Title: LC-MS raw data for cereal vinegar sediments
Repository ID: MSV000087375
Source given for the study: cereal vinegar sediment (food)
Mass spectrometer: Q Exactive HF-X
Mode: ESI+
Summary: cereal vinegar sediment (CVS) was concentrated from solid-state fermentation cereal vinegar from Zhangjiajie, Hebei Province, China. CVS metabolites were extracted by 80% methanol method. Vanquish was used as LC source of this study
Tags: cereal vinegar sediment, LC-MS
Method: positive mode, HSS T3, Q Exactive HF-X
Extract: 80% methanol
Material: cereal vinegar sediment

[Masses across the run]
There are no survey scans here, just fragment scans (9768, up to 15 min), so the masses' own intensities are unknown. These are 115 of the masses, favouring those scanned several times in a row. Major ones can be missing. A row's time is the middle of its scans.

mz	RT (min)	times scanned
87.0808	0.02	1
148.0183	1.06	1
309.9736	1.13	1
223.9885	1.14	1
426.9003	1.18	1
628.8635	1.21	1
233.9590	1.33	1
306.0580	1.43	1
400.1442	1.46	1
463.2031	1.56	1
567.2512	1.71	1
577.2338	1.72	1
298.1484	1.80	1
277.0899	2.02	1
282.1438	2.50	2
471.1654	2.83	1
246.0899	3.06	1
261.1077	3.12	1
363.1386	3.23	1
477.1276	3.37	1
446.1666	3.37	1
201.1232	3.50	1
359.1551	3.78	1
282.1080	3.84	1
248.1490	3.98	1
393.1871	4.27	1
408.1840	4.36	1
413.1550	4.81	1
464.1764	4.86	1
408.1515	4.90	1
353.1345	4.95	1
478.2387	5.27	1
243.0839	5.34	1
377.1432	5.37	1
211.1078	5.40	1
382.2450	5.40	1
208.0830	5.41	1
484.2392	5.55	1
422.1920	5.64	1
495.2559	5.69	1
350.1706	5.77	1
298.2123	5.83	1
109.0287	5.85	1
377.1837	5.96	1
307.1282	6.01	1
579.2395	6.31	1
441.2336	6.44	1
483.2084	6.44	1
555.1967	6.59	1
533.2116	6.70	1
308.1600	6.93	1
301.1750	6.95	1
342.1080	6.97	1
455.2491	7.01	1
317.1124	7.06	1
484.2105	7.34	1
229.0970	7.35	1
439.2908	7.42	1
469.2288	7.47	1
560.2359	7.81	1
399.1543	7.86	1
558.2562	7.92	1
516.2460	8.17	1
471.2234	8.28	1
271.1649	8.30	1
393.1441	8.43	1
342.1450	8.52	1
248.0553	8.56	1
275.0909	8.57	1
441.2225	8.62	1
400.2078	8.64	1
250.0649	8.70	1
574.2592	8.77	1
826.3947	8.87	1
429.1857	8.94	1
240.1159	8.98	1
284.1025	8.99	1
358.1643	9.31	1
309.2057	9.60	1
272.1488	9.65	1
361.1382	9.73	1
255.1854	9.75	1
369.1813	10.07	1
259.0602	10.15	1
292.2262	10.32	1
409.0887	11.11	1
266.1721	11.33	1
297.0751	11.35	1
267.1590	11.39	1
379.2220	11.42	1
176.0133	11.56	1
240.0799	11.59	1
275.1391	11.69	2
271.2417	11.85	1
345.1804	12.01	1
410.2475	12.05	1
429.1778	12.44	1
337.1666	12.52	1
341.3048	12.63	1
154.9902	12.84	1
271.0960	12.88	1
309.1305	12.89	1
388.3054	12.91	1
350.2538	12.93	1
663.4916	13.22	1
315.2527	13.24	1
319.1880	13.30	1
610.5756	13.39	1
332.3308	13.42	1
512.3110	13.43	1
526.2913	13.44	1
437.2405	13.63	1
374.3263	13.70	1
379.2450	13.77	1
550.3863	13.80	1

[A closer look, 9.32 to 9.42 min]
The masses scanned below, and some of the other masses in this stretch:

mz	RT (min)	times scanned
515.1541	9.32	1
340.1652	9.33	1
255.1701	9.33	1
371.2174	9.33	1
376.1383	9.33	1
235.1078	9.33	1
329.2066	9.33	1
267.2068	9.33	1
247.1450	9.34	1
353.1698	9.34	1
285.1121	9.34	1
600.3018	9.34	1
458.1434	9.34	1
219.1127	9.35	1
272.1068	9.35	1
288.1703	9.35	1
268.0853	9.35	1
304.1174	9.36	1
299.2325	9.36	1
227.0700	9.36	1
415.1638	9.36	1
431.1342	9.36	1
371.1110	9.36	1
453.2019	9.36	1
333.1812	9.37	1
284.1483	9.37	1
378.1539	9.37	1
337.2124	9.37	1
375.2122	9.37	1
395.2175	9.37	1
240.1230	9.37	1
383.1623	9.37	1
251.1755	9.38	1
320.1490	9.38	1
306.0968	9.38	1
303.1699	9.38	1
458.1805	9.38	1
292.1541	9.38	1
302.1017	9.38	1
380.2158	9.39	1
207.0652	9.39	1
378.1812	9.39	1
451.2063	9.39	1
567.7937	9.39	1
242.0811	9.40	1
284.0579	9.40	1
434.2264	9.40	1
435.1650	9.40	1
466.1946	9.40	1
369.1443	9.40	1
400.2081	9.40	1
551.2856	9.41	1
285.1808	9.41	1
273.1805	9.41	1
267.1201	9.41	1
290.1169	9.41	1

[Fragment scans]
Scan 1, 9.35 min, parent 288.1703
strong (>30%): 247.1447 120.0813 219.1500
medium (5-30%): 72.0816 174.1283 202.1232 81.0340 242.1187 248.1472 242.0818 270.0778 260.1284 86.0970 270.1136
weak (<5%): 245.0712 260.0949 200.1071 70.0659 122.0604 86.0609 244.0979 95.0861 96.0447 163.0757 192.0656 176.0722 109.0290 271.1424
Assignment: Tentative composition C16H22N3O2+. (p = 0.72).
Assigned peaks:
  247.1447: C14H19N2O2+ (loss of C2H3N)
  242.1187: C15H16NO2+ (loss of CH6N2)
  219.1500: C13H19N2O+ (loss of C3H3NO)
  202.1232: C13H16NO+ (loss of C3H6N2O)
  174.1283: C12H16N+
  120.0813: C8H10N+
  86.0970: C5H12N+
  81.0340: C5H5O+
  72.0816: C4H10N+

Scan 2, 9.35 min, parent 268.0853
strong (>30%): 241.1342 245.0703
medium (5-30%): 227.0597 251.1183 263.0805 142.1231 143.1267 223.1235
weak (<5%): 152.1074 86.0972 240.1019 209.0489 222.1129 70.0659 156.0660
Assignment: Reads as calcium adduct ion (CaC12H17N2ONa+). (p = 0.54)

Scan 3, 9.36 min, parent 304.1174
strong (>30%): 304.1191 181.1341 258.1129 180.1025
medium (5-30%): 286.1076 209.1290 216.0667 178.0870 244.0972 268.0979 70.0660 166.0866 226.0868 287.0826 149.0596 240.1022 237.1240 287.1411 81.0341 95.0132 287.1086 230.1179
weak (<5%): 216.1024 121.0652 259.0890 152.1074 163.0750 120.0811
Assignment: Tentative composition C16H18NO5+. (p = 0.52).
Assigned peaks:
  304.1191: C16H18NO5+ precursor
  268.0979: C16H14NO3+ (loss of 2 H2O)
  258.1129: C15H16NO3+ (loss of CH2O2)
  244.0972: C14H14NO3+ (loss of C2H4O2)
  240.1022: C15H14NO2+ (loss of CH2O2 + H2O)
  230.1179: C14H16NO2+ (loss of C2H2O3)
  226.0868: C14H12NO2+ (loss of C2H6O3)
  216.1024: C13H14NO2+ (loss of C3H4O3)
  216.0667: C12H10NO3+ (loss of C4H8O2)
  180.1025: C10H14NO2+
  178.0870: C10H12NO2+
  166.0866: C9H12NO2+
  152.1074: C9H14NO+
  149.0596: C9H9O2+
  121.0652: C8H9O+
  120.0811: C8H10N+
  95.0132: C5H3O2+
  81.0341: C5H5O+
  70.0660: C4H8N+

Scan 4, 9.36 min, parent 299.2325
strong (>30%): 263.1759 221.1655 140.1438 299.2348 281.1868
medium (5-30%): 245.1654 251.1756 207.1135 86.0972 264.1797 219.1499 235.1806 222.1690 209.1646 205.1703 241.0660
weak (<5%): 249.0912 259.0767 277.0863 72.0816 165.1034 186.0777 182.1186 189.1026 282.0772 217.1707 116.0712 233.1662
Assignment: Fragments with one fitting formula: 140.1438 C9H18N+, 86.0972 C5H12N+. Formula: undetermined. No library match.

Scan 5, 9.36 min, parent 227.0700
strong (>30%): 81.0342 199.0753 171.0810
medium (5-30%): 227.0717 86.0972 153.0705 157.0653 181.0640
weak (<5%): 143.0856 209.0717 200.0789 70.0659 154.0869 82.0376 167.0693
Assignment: Composition C14H11O3+; not identified further. (p = 1.00).
Assigned peaks:
  227.0717: C14H11O3+ precursor
  199.0753: C13H11O2+ (loss of CO)
  171.0810: C12H11O+ (loss of C2O2)
  157.0653: C11H9O+ (loss of C3H2O2)
  153.0705: C12H9+ (loss of C2H2O3)
  143.0856: C11H11+ (loss of C3O3)
  81.0342: C5H5O+

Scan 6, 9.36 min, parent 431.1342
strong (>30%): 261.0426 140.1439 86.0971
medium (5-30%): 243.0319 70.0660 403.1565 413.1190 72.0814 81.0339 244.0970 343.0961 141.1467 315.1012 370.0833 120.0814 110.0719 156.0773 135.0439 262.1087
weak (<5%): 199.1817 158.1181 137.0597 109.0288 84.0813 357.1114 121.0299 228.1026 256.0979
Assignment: Fragments with one fitting formula: 156.0773 C6H10N3O2+, 140.1439 C9H18N+, 120.0814 C8H10N+, 110.0719 C5H8N3+, 86.0971 C5H12N+, 81.0339 C5H5O+, 72.0814 C4H10N+. Candidate ion formulas, none certain: C23H19N4O5+ 0.13. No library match.

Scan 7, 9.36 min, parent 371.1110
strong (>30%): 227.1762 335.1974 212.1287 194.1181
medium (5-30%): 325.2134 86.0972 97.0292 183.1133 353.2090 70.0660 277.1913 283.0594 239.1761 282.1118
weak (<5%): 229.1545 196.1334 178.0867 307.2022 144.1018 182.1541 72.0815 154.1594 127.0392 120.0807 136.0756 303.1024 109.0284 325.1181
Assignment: Fragments with one fitting formula: 97.0292 C5H5O2+, 86.0972 C5H12N+. Formula: undetermined. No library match.

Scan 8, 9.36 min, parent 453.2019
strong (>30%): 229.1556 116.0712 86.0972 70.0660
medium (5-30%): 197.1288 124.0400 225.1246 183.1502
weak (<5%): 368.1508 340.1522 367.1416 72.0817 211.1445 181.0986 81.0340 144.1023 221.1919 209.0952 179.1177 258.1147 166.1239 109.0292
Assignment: Fragments with one fitting formula: 124.0400 C6H6NO2+, 116.0712 C5H10NO2+, 86.0972 C5H12N+. Formula: undetermined. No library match.

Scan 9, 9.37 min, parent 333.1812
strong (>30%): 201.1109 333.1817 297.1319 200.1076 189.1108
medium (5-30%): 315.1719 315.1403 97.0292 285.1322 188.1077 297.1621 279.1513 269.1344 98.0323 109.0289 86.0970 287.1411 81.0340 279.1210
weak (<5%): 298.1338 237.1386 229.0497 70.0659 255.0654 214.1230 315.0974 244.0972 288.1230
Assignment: Tentative composition C18H25N2O4+. This ion alone may not settle the call.

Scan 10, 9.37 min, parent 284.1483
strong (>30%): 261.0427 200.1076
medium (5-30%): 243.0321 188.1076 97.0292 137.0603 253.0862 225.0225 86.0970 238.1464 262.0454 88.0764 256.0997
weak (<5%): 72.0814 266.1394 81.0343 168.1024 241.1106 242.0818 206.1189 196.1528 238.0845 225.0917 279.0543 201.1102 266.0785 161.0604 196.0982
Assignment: Fragments with one fitting formula: 137.0603 C8H9O2+, 97.0292 C5H5O2+, 88.0764 C4H10NO+, 86.0970 C5H12N+. Formula: undetermined. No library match.

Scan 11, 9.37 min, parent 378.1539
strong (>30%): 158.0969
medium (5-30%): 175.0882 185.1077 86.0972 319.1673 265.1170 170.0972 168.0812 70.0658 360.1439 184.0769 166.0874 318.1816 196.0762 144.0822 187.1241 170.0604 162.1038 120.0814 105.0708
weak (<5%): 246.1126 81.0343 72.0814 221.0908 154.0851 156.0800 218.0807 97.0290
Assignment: Fragments with one fitting formula: 170.0972 C12H12N+, 166.0874 C9H12NO2+, 162.1038 C9H12N3+, 158.0969 C11H12N+, 120.0814 C8H10N+, 105.0708 C8H9+, 86.0972 C5H12N+, 70.0658 C4H8N+. Formula: undetermined. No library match.

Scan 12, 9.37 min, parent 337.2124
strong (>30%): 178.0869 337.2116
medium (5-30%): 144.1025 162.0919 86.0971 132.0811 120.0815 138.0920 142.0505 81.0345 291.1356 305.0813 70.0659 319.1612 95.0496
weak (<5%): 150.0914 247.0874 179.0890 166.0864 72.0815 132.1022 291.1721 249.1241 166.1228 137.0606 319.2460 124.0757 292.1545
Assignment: Fragments with one fitting formula: 144.1025 C7H14NO2+, 142.0505 C6H8NO3+, 138.0920 C8H12NO+, 132.0811 C9H10N+, 120.0815 C8H10N+, 95.0496 C6H7O+, 86.0971 C5H12N+, 70.0659 C4H8N+. Candidate ion formulas, none certain: C18H29N2O4+ 0.26. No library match.

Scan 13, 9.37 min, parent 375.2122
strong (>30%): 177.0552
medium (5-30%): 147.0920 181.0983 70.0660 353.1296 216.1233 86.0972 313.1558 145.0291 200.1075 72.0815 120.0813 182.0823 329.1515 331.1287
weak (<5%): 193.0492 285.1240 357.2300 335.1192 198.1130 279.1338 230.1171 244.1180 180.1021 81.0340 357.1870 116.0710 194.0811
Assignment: Fragments with one fitting formula: 147.0920 C9H11N2+, 120.0813 C8H10N+, 86.0972 C5H12N+, 72.0815 C4H10N+. Formula: undetermined. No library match.

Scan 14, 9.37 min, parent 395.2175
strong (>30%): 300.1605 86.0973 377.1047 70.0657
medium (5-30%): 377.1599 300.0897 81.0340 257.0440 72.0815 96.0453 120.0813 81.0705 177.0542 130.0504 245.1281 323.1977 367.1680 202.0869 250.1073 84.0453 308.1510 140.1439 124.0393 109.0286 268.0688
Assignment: Composition C20H31N2O6+; not identified further. This ion alone may not settle the call. (p = 0.94).
Assigned peaks:
  323.1977: C17H27N2O4+ (loss of C3H4O2)
  308.1510: C16H22NO5+ (loss of C4H9NO)
  300.1605: C18H22NO3+
  202.0869: C12H12NO2+
  140.1439: C9H18N+
  130.0504: C5H8NO3+
  124.0393: C6H6NO2+
  120.0813: C8H10N+
  109.0286: C6H5O2+
  96.0453: C5H6NO+
  86.0973: C5H12N+
  84.0453: C4H6NO+
  81.0705: C6H9+
  81.0340: C5H5O+
  72.0815: C4H10N+
  70.0657: C4H8N+

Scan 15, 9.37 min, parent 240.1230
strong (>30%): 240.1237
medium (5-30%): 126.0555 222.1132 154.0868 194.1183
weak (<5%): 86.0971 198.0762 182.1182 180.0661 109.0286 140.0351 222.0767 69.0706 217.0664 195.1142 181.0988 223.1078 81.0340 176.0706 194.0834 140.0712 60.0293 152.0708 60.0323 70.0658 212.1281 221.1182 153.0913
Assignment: Composition C12H18NO4+; not identified further. (p = 1.00).
Assigned peaks:
  240.1237: C12H18NO4+ precursor
  222.1132: C12H16NO3+ (loss of H2O)
  212.1281: C11H18NO3+ (loss of CO)
  198.0762: C9H12NO4+ (loss of C3H6)
  194.1183: C11H16NO2+ (loss of CH2O2)
  182.1182: C10H16NO2+ (loss of C2H2O2)
  180.0661: C9H10NO3+ (loss of C3H8O)
  176.0706: C10H10NO2+
  154.0868: C8H12NO2+ (loss of C4H6O2)
  153.0913: C9H13O2+ (loss of C3H5NO2)
  152.0708: C8H10NO2+ (loss of C4H8O2)
  140.0712: C7H10NO2+
  140.0351: C6H6NO3+
  126.0555: C6H8NO2+
  109.0286: C6H5O2+
  86.0971: C5H12N+
  81.0340: C5H5O+
  70.0658: C4H8N+
  69.0706: C5H9+

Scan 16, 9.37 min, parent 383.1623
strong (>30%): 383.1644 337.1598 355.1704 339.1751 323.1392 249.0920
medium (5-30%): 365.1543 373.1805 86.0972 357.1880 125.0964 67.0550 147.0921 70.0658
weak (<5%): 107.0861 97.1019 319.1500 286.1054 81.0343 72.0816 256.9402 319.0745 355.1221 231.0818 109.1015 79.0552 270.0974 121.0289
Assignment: Precursor loses H2O to 365.1543, CO to 355.1704, CO2 to 339.1751. Fragments with one fitting formula: 147.0921 C9H11N2+, 125.0964 C8H13O+, 109.1015 C8H13+, 107.0861 C8H11+, 97.1019 C7H13+, 86.0972 C5H12N+, 81.0343 C5H5O+, 70.0658 C4H8N+, 67.0550 C5H7+. Candidate ion formulas, none certain: C18H27N2O5S+ 0.14. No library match.

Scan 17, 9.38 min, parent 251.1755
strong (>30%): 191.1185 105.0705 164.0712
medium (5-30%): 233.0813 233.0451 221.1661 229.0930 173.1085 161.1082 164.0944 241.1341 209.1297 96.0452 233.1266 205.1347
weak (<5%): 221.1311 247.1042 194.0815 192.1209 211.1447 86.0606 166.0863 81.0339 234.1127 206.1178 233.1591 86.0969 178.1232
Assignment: Tentative composition C14H23N2O2+. (p = 0.69).
Assigned peaks:
  221.1661: C13H21N2O+ (loss of CH2O)
  211.1447: C11H19N2O2+ (loss of C3H4)
  209.1297: C11H17N2O2+ (loss of C3H6)
  205.1347: C12H17N2O+ (loss of C2H6O)
  191.1185: C11H15N2O+ (loss of C3H8O)
  173.1085: C11H13N2+
  164.0712: C9H10NO2+ (loss of C5H13N)
  161.1082: C10H13N2+ (loss of C4H10O2)
  105.0705: C8H9+
  96.0452: C5H6NO+

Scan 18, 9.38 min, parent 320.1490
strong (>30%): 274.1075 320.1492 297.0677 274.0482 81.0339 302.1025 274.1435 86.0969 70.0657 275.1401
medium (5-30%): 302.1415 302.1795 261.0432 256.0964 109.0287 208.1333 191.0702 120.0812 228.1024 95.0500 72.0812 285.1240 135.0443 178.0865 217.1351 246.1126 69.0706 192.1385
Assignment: Likely formula C17H21NO5 ([M+H]+, ion C17H22NO5+).

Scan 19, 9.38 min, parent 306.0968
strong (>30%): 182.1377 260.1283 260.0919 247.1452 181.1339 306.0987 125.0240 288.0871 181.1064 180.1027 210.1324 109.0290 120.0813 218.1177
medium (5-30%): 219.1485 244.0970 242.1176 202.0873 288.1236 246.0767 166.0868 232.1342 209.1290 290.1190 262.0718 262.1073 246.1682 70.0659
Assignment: Precursor loses H2O to 288.0871, CO2 to 262.1073, CH2O2 to 260.0919, C2H4O2 to 246.0767. Fragments with one fitting formula: 125.0240 C6H5O3+, 120.0813 C8H10N+, 109.0290 C6H5O2+, 70.0659 C4H8N+. Formula: undetermined. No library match.

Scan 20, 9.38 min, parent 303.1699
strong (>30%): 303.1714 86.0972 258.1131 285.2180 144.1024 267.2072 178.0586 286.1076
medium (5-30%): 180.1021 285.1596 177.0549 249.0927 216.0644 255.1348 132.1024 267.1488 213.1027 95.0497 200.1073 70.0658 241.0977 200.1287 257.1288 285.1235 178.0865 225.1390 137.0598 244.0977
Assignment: Precursor loses H2O to 285.1596, C2H7N to 258.1131, C2H6O to 257.1288, C3H9N to 244.0977. Fragments with one fitting formula: 144.1024 C7H14NO2+, 132.1024 C6H14NO2+, 95.0497 C6H7O+, 86.0972 C5H12N+, 70.0658 C4H8N+. Formula: undetermined. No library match.

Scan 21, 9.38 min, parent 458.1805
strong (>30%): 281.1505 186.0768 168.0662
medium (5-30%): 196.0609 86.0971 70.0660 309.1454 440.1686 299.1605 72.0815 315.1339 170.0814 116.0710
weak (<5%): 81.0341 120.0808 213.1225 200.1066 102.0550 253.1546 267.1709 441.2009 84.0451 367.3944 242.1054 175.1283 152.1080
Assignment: Fragments with one fitting formula: 168.0662 C8H10NO3+, 116.0710 C5H10NO2+, 86.0971 C5H12N+, 72.0815 C4H10N+. Formula: undetermined. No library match.

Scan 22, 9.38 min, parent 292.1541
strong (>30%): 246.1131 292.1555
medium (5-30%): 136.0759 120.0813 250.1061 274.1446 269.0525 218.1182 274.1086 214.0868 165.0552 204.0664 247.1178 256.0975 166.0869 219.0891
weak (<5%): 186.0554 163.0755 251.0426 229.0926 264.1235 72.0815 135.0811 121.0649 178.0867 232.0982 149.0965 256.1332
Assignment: Composition C16H22NO4+; not identified further. (p = 0.98).
Assigned peaks:
  292.1555: C16H22NO4+ precursor
  274.1446: C16H20NO3+ (loss of H2O)
  246.1131: C14H16NO3+ (loss of C2H6O)
  218.1182: C13H16NO2+ (loss of C3H6O2)
  214.0868: C13H12NO2+
  204.0664: C11H10NO3+ (loss of C5H12O)
  166.0869: C9H12NO2+
  165.0552: C9H9O3+
  163.0755: C10H11O2+
  136.0759: C8H10NO+
  120.0813: C8H10N+

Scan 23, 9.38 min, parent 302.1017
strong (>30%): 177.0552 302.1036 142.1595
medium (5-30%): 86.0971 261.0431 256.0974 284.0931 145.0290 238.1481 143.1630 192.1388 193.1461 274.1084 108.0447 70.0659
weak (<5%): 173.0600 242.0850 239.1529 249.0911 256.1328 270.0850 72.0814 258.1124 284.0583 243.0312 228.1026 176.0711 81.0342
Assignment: Likely formula C16H15NO5 ([M+H]+, ion C16H16NO5+). (p = 0.82).
Assigned peaks:
  302.1036: C16H16NO5+ precursor
  284.0931: C16H14NO4+ (loss of H2O)
  274.1084: C15H16NO4+ (loss of CO)
  256.0974: C15H14NO3+ (loss of CH2O2)
  177.0552: C10H9O3+
  173.0600: C11H9O2+
  145.0290: C9H5O2+
  108.0447: C6H6NO+
  70.0659: C4H8N+

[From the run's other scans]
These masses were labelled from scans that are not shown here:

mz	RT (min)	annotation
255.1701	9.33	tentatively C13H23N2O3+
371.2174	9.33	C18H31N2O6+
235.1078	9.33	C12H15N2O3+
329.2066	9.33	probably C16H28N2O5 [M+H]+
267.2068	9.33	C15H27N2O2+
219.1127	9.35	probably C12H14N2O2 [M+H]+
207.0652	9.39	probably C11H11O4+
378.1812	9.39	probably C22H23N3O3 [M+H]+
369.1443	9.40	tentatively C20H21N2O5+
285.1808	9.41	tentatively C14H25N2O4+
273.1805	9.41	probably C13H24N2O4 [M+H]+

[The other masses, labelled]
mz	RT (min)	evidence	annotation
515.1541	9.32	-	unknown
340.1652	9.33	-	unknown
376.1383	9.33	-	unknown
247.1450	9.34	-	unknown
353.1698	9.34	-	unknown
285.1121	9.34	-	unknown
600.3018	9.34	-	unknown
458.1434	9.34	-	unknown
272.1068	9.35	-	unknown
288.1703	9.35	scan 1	tentatively C16H22N3O2+
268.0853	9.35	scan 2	probably a calcium adduct ion
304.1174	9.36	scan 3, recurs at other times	tentatively C16H18NO5+ (perhaps background, or a peak's tail)
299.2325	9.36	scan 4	unknown
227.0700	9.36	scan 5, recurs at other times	C14H11O3+ (perhaps background, or a peak's tail)
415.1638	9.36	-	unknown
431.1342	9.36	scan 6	unknown
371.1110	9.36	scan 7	unknown
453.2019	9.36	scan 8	unknown
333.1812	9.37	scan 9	tentatively C18H25N2O4+
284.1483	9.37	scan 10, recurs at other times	unknown (perhaps background, or a peak's tail)
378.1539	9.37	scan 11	unknown
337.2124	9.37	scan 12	unknown
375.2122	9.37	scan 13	unknown
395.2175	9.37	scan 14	probably C20H31N2O6+
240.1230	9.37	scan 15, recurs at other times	C12H18NO4+ (perhaps background, or a peak's tail)
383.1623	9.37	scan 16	unknown
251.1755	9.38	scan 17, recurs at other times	tentatively C14H23N2O2+ (perhaps background, or a peak's tail)
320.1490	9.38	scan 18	probably C17H21NO5 [M+H]+
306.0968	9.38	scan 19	unknown
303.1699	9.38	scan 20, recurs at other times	unknown (perhaps background, or a peak's tail)
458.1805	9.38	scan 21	unknown
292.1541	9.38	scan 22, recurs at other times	C16H22NO4+ (perhaps background, or a peak's tail)
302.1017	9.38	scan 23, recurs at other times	probably C16H15NO5 [M+H]+ (perhaps background, or a peak's tail)
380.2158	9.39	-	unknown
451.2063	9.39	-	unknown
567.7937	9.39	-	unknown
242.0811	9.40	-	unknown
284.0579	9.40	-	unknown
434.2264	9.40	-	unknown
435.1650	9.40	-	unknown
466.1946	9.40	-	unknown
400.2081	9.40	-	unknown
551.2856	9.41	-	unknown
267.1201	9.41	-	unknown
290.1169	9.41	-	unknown